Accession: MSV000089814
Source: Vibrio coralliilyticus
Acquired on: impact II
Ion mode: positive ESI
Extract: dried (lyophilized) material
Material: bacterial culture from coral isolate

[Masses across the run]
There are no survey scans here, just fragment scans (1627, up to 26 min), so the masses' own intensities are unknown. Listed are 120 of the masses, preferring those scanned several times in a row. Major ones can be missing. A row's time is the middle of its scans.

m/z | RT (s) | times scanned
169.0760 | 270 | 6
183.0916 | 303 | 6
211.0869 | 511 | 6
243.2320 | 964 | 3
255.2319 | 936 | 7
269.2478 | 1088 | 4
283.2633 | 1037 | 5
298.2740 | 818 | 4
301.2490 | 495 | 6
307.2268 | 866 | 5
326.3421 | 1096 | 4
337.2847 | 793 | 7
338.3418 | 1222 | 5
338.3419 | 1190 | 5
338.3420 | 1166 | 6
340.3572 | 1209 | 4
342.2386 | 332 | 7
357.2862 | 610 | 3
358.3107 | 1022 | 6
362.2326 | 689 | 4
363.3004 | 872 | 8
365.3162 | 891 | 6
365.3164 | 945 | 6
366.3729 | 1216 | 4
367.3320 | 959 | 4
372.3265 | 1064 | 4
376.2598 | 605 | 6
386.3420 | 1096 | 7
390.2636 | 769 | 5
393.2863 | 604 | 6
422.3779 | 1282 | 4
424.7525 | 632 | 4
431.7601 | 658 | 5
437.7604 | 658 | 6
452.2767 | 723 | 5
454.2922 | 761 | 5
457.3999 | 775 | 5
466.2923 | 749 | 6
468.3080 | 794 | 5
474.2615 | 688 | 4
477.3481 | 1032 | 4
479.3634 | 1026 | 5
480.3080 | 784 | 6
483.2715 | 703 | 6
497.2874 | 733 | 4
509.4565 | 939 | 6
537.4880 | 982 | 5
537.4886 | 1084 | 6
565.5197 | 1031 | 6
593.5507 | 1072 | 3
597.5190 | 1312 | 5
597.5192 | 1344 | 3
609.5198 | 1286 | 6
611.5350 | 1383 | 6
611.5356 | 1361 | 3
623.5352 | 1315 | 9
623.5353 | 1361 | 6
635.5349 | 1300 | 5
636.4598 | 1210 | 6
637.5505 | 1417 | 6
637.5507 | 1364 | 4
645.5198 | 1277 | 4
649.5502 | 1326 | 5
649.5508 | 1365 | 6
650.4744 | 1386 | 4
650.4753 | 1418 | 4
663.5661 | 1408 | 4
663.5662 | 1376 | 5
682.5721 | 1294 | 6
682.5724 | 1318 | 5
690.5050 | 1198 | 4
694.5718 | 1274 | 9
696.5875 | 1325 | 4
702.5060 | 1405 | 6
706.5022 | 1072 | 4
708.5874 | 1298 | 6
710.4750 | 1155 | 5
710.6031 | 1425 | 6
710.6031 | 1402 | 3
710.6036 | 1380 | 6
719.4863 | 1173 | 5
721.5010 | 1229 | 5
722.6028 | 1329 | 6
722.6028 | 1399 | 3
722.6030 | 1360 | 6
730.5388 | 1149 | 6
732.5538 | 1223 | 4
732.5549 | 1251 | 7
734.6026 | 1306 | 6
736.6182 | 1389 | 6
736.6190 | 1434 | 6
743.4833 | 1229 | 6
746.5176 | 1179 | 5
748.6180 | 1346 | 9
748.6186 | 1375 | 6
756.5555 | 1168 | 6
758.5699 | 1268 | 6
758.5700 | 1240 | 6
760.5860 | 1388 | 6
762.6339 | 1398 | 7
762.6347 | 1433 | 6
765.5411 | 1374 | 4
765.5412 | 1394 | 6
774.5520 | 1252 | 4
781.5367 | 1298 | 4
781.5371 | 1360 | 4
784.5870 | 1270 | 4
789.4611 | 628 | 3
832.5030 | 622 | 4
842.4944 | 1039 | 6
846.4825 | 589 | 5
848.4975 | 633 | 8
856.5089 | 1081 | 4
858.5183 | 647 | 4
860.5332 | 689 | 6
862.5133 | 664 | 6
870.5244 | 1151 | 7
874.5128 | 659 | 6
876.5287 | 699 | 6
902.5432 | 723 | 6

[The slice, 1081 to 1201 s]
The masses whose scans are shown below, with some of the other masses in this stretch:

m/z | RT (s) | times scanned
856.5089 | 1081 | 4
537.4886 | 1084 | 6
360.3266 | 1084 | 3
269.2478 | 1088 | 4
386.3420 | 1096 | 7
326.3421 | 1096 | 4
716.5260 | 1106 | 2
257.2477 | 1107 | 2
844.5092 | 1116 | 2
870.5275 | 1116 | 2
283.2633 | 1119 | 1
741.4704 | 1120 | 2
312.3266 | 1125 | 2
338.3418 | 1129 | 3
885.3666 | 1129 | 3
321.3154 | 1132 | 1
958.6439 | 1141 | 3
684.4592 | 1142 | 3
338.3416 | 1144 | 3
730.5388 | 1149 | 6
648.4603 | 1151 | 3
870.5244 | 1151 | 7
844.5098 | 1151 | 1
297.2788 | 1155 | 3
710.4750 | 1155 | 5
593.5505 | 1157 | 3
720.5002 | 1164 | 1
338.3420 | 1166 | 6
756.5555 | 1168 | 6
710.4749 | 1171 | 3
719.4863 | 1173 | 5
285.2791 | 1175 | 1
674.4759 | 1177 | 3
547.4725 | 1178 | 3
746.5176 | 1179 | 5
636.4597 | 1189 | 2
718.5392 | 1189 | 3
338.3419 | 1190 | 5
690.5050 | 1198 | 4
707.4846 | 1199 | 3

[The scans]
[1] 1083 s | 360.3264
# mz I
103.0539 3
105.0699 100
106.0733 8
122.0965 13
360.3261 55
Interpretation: [M+H]+ of C24H41NO; probably C16 0 N-Acyl 2-phenylethylamine, CCCCCCCCCCCCCCCC(=O)NCCc1ccccc1 or a near isomer. Confidence 0.80. Likely class: Fatty Acyls.
Annotated peaks: 360.3261: C24H42NO+ precursor | 122.0965: C8H12N+ | 105.0699: C8H9+

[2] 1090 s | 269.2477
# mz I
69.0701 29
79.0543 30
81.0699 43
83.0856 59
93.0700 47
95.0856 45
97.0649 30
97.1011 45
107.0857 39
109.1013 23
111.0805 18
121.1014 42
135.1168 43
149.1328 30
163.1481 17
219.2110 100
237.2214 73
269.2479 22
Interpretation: Composition C17H33O2+; not identified further. Possibly formed in the source. Confidence 1.00.
Annotated peaks: 269.2479: C17H33O2+ precursor | 237.2214: C16H29O+ (loss of CH4O) | 219.2110: C16H27+ | 135.1168: C10H15+ | 121.1014: C9H13+ | 111.0805: C7H11O+ | 109.1013: C8H13+ | 107.0857: C8H11+ | 97.1011: C7H13+ | 97.0649: C6H9O+ | 95.0856: C7H11+ | 93.0700: C7H9+ | 83.0856: C6H11+ | 81.0699: C6H9+ | 79.0543: C6H7+ | 69.0701: C5H9+

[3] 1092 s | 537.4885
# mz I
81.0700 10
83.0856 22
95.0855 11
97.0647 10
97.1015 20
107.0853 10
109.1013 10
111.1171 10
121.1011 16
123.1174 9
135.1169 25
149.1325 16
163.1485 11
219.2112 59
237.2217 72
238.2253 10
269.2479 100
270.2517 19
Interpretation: Composition C34H65O4+; not identified further. Confidence 0.99.
Annotated peaks: 269.2479: C17H33O2+ | 237.2217: C16H29O+ | 219.2112: C16H27+ | 163.1485: C12H19+ | 149.1325: C11H17+ | 135.1169: C10H15+ | 123.1174: C9H15+ | 121.1011: C9H13+ | 111.1171: C8H15+ | 109.1013: C8H13+ | 107.0853: C8H11+ | 97.1015: C7H13+ | 97.0647: C6H9O+ | 95.0855: C7H11+ | 83.0856: C6H11+ | 81.0700: C6H9+

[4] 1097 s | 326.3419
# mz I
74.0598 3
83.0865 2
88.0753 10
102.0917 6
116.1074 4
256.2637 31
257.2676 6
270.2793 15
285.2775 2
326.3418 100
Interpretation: Likely formula C21H43NO ([M+H]+, ion C21H44NO+). Confidence 0.95.
Annotated peaks: 326.3418: C21H44NO+ precursor | 270.2793: C17H36NO+ (loss of C4H8) | 256.2637: C16H34NO+ (loss of C5H10) | 116.1074: C6H14NO+ | 102.0917: C5H12NO+ | 88.0753: C4H10NO+ | 83.0865: C6H11+ | 74.0598: C3H8NO+
Possible structures for C21H43NO [M+H]+ (probability): amylamine-C16:0, CCCCCCCCCCCCCCCC(=O)NCCCCC 16% | N-(3-methylbutyl)hexadecanamide, CCCCCCCCCCCCCCCC(=O)NCCC(C)C 10% | CCCCCCCCCCCCCCCC(=O)NCC(C)CC (in silico) 6% | other 68%

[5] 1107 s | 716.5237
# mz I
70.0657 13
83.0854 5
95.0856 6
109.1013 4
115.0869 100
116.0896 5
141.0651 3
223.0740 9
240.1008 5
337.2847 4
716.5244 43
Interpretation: Composition C39H75NO8P+; not identified further. This scan alone may not settle the call.

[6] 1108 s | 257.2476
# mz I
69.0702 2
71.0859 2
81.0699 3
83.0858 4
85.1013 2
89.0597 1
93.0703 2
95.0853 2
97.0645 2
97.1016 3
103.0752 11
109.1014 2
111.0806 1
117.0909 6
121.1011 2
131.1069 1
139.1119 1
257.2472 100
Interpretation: [M+H]+ of C16H32O2; a weak lead is Methyl pentadecanoate, CCCCCCCCCCCCCCC(=O)OC or something close to it. Confidence 0.69. Likely class: Fatty Acyls.
Annotated peaks: 257.2472: C16H33O2+ precursor | 139.1119: C9H15O+ | 131.1069: C7H15O2+ | 121.1011: C9H13+ | 117.0909: C6H13O2+ | 111.0806: C7H11O+ | 109.1014: C8H13+ | 103.0752: C5H11O2+ | 97.1016: C7H13+ | 97.0645: C6H9O+ | 95.0853: C7H11+ | 93.0703: C7H9+ | 85.1013: C6H13+ | 83.0858: C6H11+ | 81.0699: C6H9+ | 71.0859: C5H11+ | 69.0702: C5H9+

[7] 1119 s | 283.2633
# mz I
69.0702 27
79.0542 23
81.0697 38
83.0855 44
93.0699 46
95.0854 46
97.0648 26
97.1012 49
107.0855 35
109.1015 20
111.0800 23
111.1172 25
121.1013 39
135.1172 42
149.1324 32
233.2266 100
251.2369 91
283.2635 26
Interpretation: Composition C18H35O2+; not identified further. Confidence 1.00. Likely class: Fatty Acyls.
Annotated peaks: 283.2635: C18H35O2+ precursor | 251.2369: C17H31O+ (loss of CH4O) | 233.2266: C17H29+ | 149.1324: C11H17+ | 135.1172: C10H15+ | 121.1013: C9H13+ | 111.1172: C8H15+ | 111.0800: C7H11O+ | 109.1015: C8H13+ | 107.0855: C8H11+ | 97.1012: C7H13+ | 97.0648: C6H9O+ | 95.0854: C7H11+ | 93.0699: C7H9+ | 83.0855: C6H11+ | 81.0697: C6H9+ | 79.0542: C6H7+ | 69.0702: C5H9+

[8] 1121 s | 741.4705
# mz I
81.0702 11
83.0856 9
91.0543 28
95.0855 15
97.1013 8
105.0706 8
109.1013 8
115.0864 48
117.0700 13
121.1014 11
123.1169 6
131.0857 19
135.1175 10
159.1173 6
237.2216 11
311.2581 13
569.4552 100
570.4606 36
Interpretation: Composition C40H70O10P+; not identified further.

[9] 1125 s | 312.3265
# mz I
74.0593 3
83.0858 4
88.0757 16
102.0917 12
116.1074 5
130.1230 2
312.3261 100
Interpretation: Likely formula C20H41NO ([M+H]+, ion C20H42NO+). Confidence 0.96.
Annotated peaks: 312.3261: C20H42NO+ precursor | 130.1230: C7H16NO+ | 116.1074: C6H14NO+ | 102.0917: C5H12NO+ | 88.0757: C4H10NO+ | 83.0858: C6H11+ | 74.0593: C3H8NO+
Possible structures for C20H41NO [M+H]+ (probability): Icosanamide, CCCCCCCCCCCCCCCCCCCC(N)=O 22% | N-octadecylacetamide, CCCCCCCCCCCCCCCCCCNC(C)=O 4% | other 74%

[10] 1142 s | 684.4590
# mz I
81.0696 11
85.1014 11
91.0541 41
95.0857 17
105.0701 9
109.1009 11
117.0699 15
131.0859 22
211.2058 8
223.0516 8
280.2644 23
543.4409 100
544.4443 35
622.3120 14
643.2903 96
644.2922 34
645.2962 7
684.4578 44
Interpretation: Lipid: PE 32:4 (C37H66NO8P, [M+H]+).
Annotated peaks: 684.4578: C37H67NO8P+ precursor | 543.4409: C35H59O4+ | 280.2644: C18H34NO+ | 223.0516: C11H12O3P+ | 211.2058: C14H27O+ | 131.0859: C10H11+ | 117.0699: C9H9+ | 109.1009: C8H13+ | 105.0701: C8H9+ | 95.0857: C7H11+ | 91.0541: C7H7+ | 85.1014: C6H13+ | 81.0696: C6H9+

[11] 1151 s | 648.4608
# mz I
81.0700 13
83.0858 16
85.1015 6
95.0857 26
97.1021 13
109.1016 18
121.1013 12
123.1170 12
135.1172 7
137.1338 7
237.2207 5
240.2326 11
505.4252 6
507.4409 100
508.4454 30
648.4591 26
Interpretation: PE 29:1, C34H66NO8P, [M+H]+; phosphatidylethanolamine by its class-specific fragments.
Annotated peaks: 648.4591: C34H67NO8P+ precursor | 507.4409: C32H59O4+ | 505.4252: C32H57O4+ | 240.2326: C15H30NO+ | 237.2207: C16H29O+ | 135.1172: C10H15+ | 123.1170: C9H15+ | 121.1013: C9H13+ | 109.1016: C8H13+ | 97.1021: C7H13+ | 95.0857: C7H11+ | 85.1015: C6H13+ | 83.0858: C6H11+ | 81.0700: C6H9+

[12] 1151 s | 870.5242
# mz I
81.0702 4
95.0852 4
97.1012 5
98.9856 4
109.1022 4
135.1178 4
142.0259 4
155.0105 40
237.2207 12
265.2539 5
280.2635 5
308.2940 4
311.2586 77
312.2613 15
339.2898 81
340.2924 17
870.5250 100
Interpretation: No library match. No confident formula. Fragments with one fitting formula: 97.1012 C7H13+, 81.0702 C6H9+.

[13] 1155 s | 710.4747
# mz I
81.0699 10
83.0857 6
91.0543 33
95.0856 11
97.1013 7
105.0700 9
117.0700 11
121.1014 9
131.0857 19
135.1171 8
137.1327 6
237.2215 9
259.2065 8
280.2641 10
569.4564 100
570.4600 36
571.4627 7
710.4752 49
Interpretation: Lipid: PE 34:5 (C39H68NO8P, [M+H]+).
Annotated peaks: 710.4752: C39H69NO8P+ precursor | 569.4564: C37H61O4+ | 280.2641: C18H34NO+ | 259.2065: C18H27O+ | 237.2215: C16H29O+ | 137.1327: C10H17+ | 135.1171: C10H15+ | 131.0857: C10H11+ | 121.1014: C9H13+ | 117.0700: C9H9+ | 105.0700: C8H9+ | 97.1013: C7H13+ | 95.0856: C7H11+ | 91.0543: C7H7+ | 83.0857: C6H11+ | 81.0699: C6H9+

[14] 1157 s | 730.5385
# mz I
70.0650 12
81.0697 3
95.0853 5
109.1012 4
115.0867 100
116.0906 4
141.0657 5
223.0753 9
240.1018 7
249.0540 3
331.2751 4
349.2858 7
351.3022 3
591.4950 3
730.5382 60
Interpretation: Composition C40H77NO8P+; not identified further. This scan alone may not settle the call. Much of the strong signal is not assigned to this ion.

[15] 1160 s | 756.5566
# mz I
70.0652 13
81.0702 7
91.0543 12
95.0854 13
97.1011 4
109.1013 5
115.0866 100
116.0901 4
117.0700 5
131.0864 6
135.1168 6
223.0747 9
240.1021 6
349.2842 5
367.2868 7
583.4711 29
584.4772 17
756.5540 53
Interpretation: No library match. No confident formula. Fragments with one fitting formula: 135.1168 C10H15+, 115.0866 C5H11N2O+, 109.1013 C8H13+, 95.0854 C7H11+, 91.0543 C7H7+, 81.0702 C6H9+, 70.0652 C4H8N+.

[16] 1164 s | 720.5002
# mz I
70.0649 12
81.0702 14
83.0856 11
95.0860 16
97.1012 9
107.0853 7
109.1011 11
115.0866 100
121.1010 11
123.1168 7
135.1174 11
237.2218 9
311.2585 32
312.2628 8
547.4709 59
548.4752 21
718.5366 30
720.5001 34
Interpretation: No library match. No confident formula. Fragments with one fitting formula: 135.1174 C10H15+, 123.1168 C9H15+, 121.1010 C9H13+, 115.0866 C5H11N2O+, 109.1011 C8H13+, 107.0853 C8H11+, 97.1012 C7H13+, 95.0860 C7H11+, 83.0856 C6H11+, 81.0702 C6H9+, 70.0649 C4H8N+.

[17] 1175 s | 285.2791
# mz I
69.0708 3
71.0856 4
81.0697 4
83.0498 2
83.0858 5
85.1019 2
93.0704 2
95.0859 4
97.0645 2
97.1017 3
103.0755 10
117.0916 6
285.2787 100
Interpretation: [M+H]+ of C18H36O2; probably Methyl heptadecanoate, CCCCCCCCCCCCCCCCC(=O)OC or a near isomer. Confidence 0.72. Likely class: Fatty Acyls.
Annotated peaks: 285.2787: C18H37O2+ precursor | 117.0916: C6H13O2+ | 103.0755: C5H11O2+ | 97.1017: C7H13+ | 97.0645: C6H9O+ | 95.0859: C7H11+ | 93.0704: C7H9+ | 85.1019: C6H13+ | 83.0858: C6H11+ | 83.0498: C5H7O+ | 81.0697: C6H9+ | 71.0856: C5H11+ | 69.0708: C5H9+
Possible structures for C18H36O2 [M+H]+ (probability): Methyl heptadecanoate, CCCCCCCCCCCCCCCCC(=O)OC 14% | other 86%

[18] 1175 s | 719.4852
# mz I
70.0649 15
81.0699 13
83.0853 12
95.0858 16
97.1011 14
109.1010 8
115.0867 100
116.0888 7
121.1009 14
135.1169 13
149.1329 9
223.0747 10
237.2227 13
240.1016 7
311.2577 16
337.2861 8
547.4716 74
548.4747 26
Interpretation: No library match. Candidate ion formulas, none certain: C40H67N2O9+ 0.21. Fragments with one fitting formula: 149.1329 C11H17+, 135.1169 C10H15+, 121.1009 C9H13+, 115.0867 C5H11N2O+, 109.1010 C8H13+, 97.1011 C7H13+, 95.0858 C7H11+, 83.0853 C6H11+, 81.0699 C6H9+, 70.0649 C4H8N+.

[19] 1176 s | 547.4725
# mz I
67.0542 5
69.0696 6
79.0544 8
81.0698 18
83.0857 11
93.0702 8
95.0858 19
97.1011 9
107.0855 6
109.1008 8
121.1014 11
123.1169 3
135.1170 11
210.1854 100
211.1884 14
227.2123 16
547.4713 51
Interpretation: Composition C35H63O4+; not identified further. This scan alone may not settle the call.

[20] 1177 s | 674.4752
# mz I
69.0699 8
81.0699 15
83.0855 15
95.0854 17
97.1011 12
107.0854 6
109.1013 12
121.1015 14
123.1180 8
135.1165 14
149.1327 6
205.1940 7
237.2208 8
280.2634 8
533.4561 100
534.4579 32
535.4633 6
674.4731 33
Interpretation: PE 31:2, C36H68NO8P, [M+H]+; phosphatidylethanolamine by its class-specific fragments.
Annotated peaks: 674.4731: C36H69NO8P+ precursor | 533.4561: C34H61O4+ | 280.2634: C18H34NO+ | 237.2208: C16H29O+ | 149.1327: C11H17+ | 135.1165: C10H15+ | 121.1015: C9H13+ | 109.1013: C8H13+ | 107.0854: C8H11+ | 97.1011: C7H13+ | 95.0854: C7H11+ | 83.0855: C6H11+ | 81.0699: C6H9+ | 69.0699: C5H9+

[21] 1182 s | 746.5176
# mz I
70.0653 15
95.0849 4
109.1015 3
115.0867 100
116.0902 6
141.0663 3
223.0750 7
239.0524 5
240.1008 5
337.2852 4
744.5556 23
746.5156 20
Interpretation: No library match. No confident formula. Fragments with one fitting formula: 115.0867 C5H11N2O+, 70.0653 C4H8N+.

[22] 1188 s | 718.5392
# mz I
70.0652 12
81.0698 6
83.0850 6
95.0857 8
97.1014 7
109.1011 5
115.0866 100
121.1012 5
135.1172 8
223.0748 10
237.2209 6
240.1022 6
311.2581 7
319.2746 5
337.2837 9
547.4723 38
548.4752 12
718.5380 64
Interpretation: Composition C39H77NO8P+; not identified further. This scan alone may not settle the call.

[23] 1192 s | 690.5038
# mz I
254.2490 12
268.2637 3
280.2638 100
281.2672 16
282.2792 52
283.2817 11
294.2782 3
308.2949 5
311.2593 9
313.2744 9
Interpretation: Composition C37H73NO8P+; not identified further. Confidence 0.95.
Annotated peaks: 313.2744: C19H37O3+ | 311.2593: C19H35O3+ | 308.2949: C20H38NO+ | 282.2792: C18H36NO+ | 280.2638: C18H34NO+ | 254.2490: C16H32NO+

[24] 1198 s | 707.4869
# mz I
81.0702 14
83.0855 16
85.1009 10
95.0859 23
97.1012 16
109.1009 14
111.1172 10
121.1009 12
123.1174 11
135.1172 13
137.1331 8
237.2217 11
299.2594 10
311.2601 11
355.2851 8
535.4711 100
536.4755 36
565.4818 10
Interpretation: Likely formula C37H71O10P ([M+H]+, ion C37H72O10P+). Confidence 0.97.
Annotated peaks: 565.4818: C35H65O5+ | 535.4711: C34H63O4+ | 355.2851: C21H39O4+ | 299.2594: C18H35O3+ | 237.2217: C16H29O+ | 137.1331: C10H17+ | 135.1172: C10H15+ | 123.1174: C9H15+ | 121.1009: C9H13+ | 111.1172: C8H15+ | 109.1009: C8H13+ | 97.1012: C7H13+ | 95.0859: C7H11+ | 85.1009: C6H13+ | 83.0855: C6H11+ | 81.0702: C6H9+

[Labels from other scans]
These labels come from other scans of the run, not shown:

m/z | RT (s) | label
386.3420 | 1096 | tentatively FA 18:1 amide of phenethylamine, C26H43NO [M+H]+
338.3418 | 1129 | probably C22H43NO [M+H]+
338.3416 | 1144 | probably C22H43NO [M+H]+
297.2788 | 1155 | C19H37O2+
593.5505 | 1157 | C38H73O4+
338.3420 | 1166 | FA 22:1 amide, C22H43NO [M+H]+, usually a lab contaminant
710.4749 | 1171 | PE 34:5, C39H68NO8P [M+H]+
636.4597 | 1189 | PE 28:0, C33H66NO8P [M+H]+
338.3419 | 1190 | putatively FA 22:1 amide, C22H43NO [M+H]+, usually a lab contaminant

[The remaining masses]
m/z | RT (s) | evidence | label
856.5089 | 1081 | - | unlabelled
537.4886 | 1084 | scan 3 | C34H65O4+
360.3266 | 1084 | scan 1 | likely C16 0 N-Acyl 2-phenylethylamine or an isomer, C24H41NO [M+H]+
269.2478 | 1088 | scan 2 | C17H33O2+
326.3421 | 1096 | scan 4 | probably C21H43NO [M+H]+
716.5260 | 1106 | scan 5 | probably C39H75NO8P+
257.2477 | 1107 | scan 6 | tentatively Methyl pentadecanoate or an isomer, C16H32O2 [M+H]+
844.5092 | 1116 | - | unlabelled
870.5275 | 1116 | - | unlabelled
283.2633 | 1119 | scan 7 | C18H35O2+
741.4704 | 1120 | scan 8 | probably C40H70O10P+
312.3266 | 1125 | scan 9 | probably C20H41NO [M+H]+
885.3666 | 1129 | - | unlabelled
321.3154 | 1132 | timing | probably [M+H-NH3]+ of the molecule that gives 338.3418 (C22H43NO)
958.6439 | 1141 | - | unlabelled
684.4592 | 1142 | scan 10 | PE 32:4, C37H66NO8P [M+H]+
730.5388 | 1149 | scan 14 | probably C40H77NO8P+ (the spectrum may be mixed)
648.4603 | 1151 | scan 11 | PE 29:1, C34H66NO8P [M+H]+
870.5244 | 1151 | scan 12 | unlabelled
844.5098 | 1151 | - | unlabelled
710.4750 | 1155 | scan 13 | PE 34:5, C39H68NO8P [M+H]+
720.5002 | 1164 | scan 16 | unlabelled
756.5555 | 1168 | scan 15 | unlabelled
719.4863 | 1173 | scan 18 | unlabelled
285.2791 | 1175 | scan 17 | likely Methyl heptadecanoate or an isomer, C18H36O2 [M+H]+, often an added standard
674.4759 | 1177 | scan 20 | PE 31:2, C36H68NO8P [M+H]+
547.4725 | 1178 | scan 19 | probably C35H63O4+
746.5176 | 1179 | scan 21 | unlabelled
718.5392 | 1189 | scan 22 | probably C39H77NO8P+
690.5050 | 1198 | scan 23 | C37H73NO8P+
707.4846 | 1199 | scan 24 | probably C37H71O10P [M+H]+

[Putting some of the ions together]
- At 1129 s, 2 masses probably come from one molecule, C22H43NO: 338.3418 [M+H]+ and 321.3154 [M+H-NH3]+.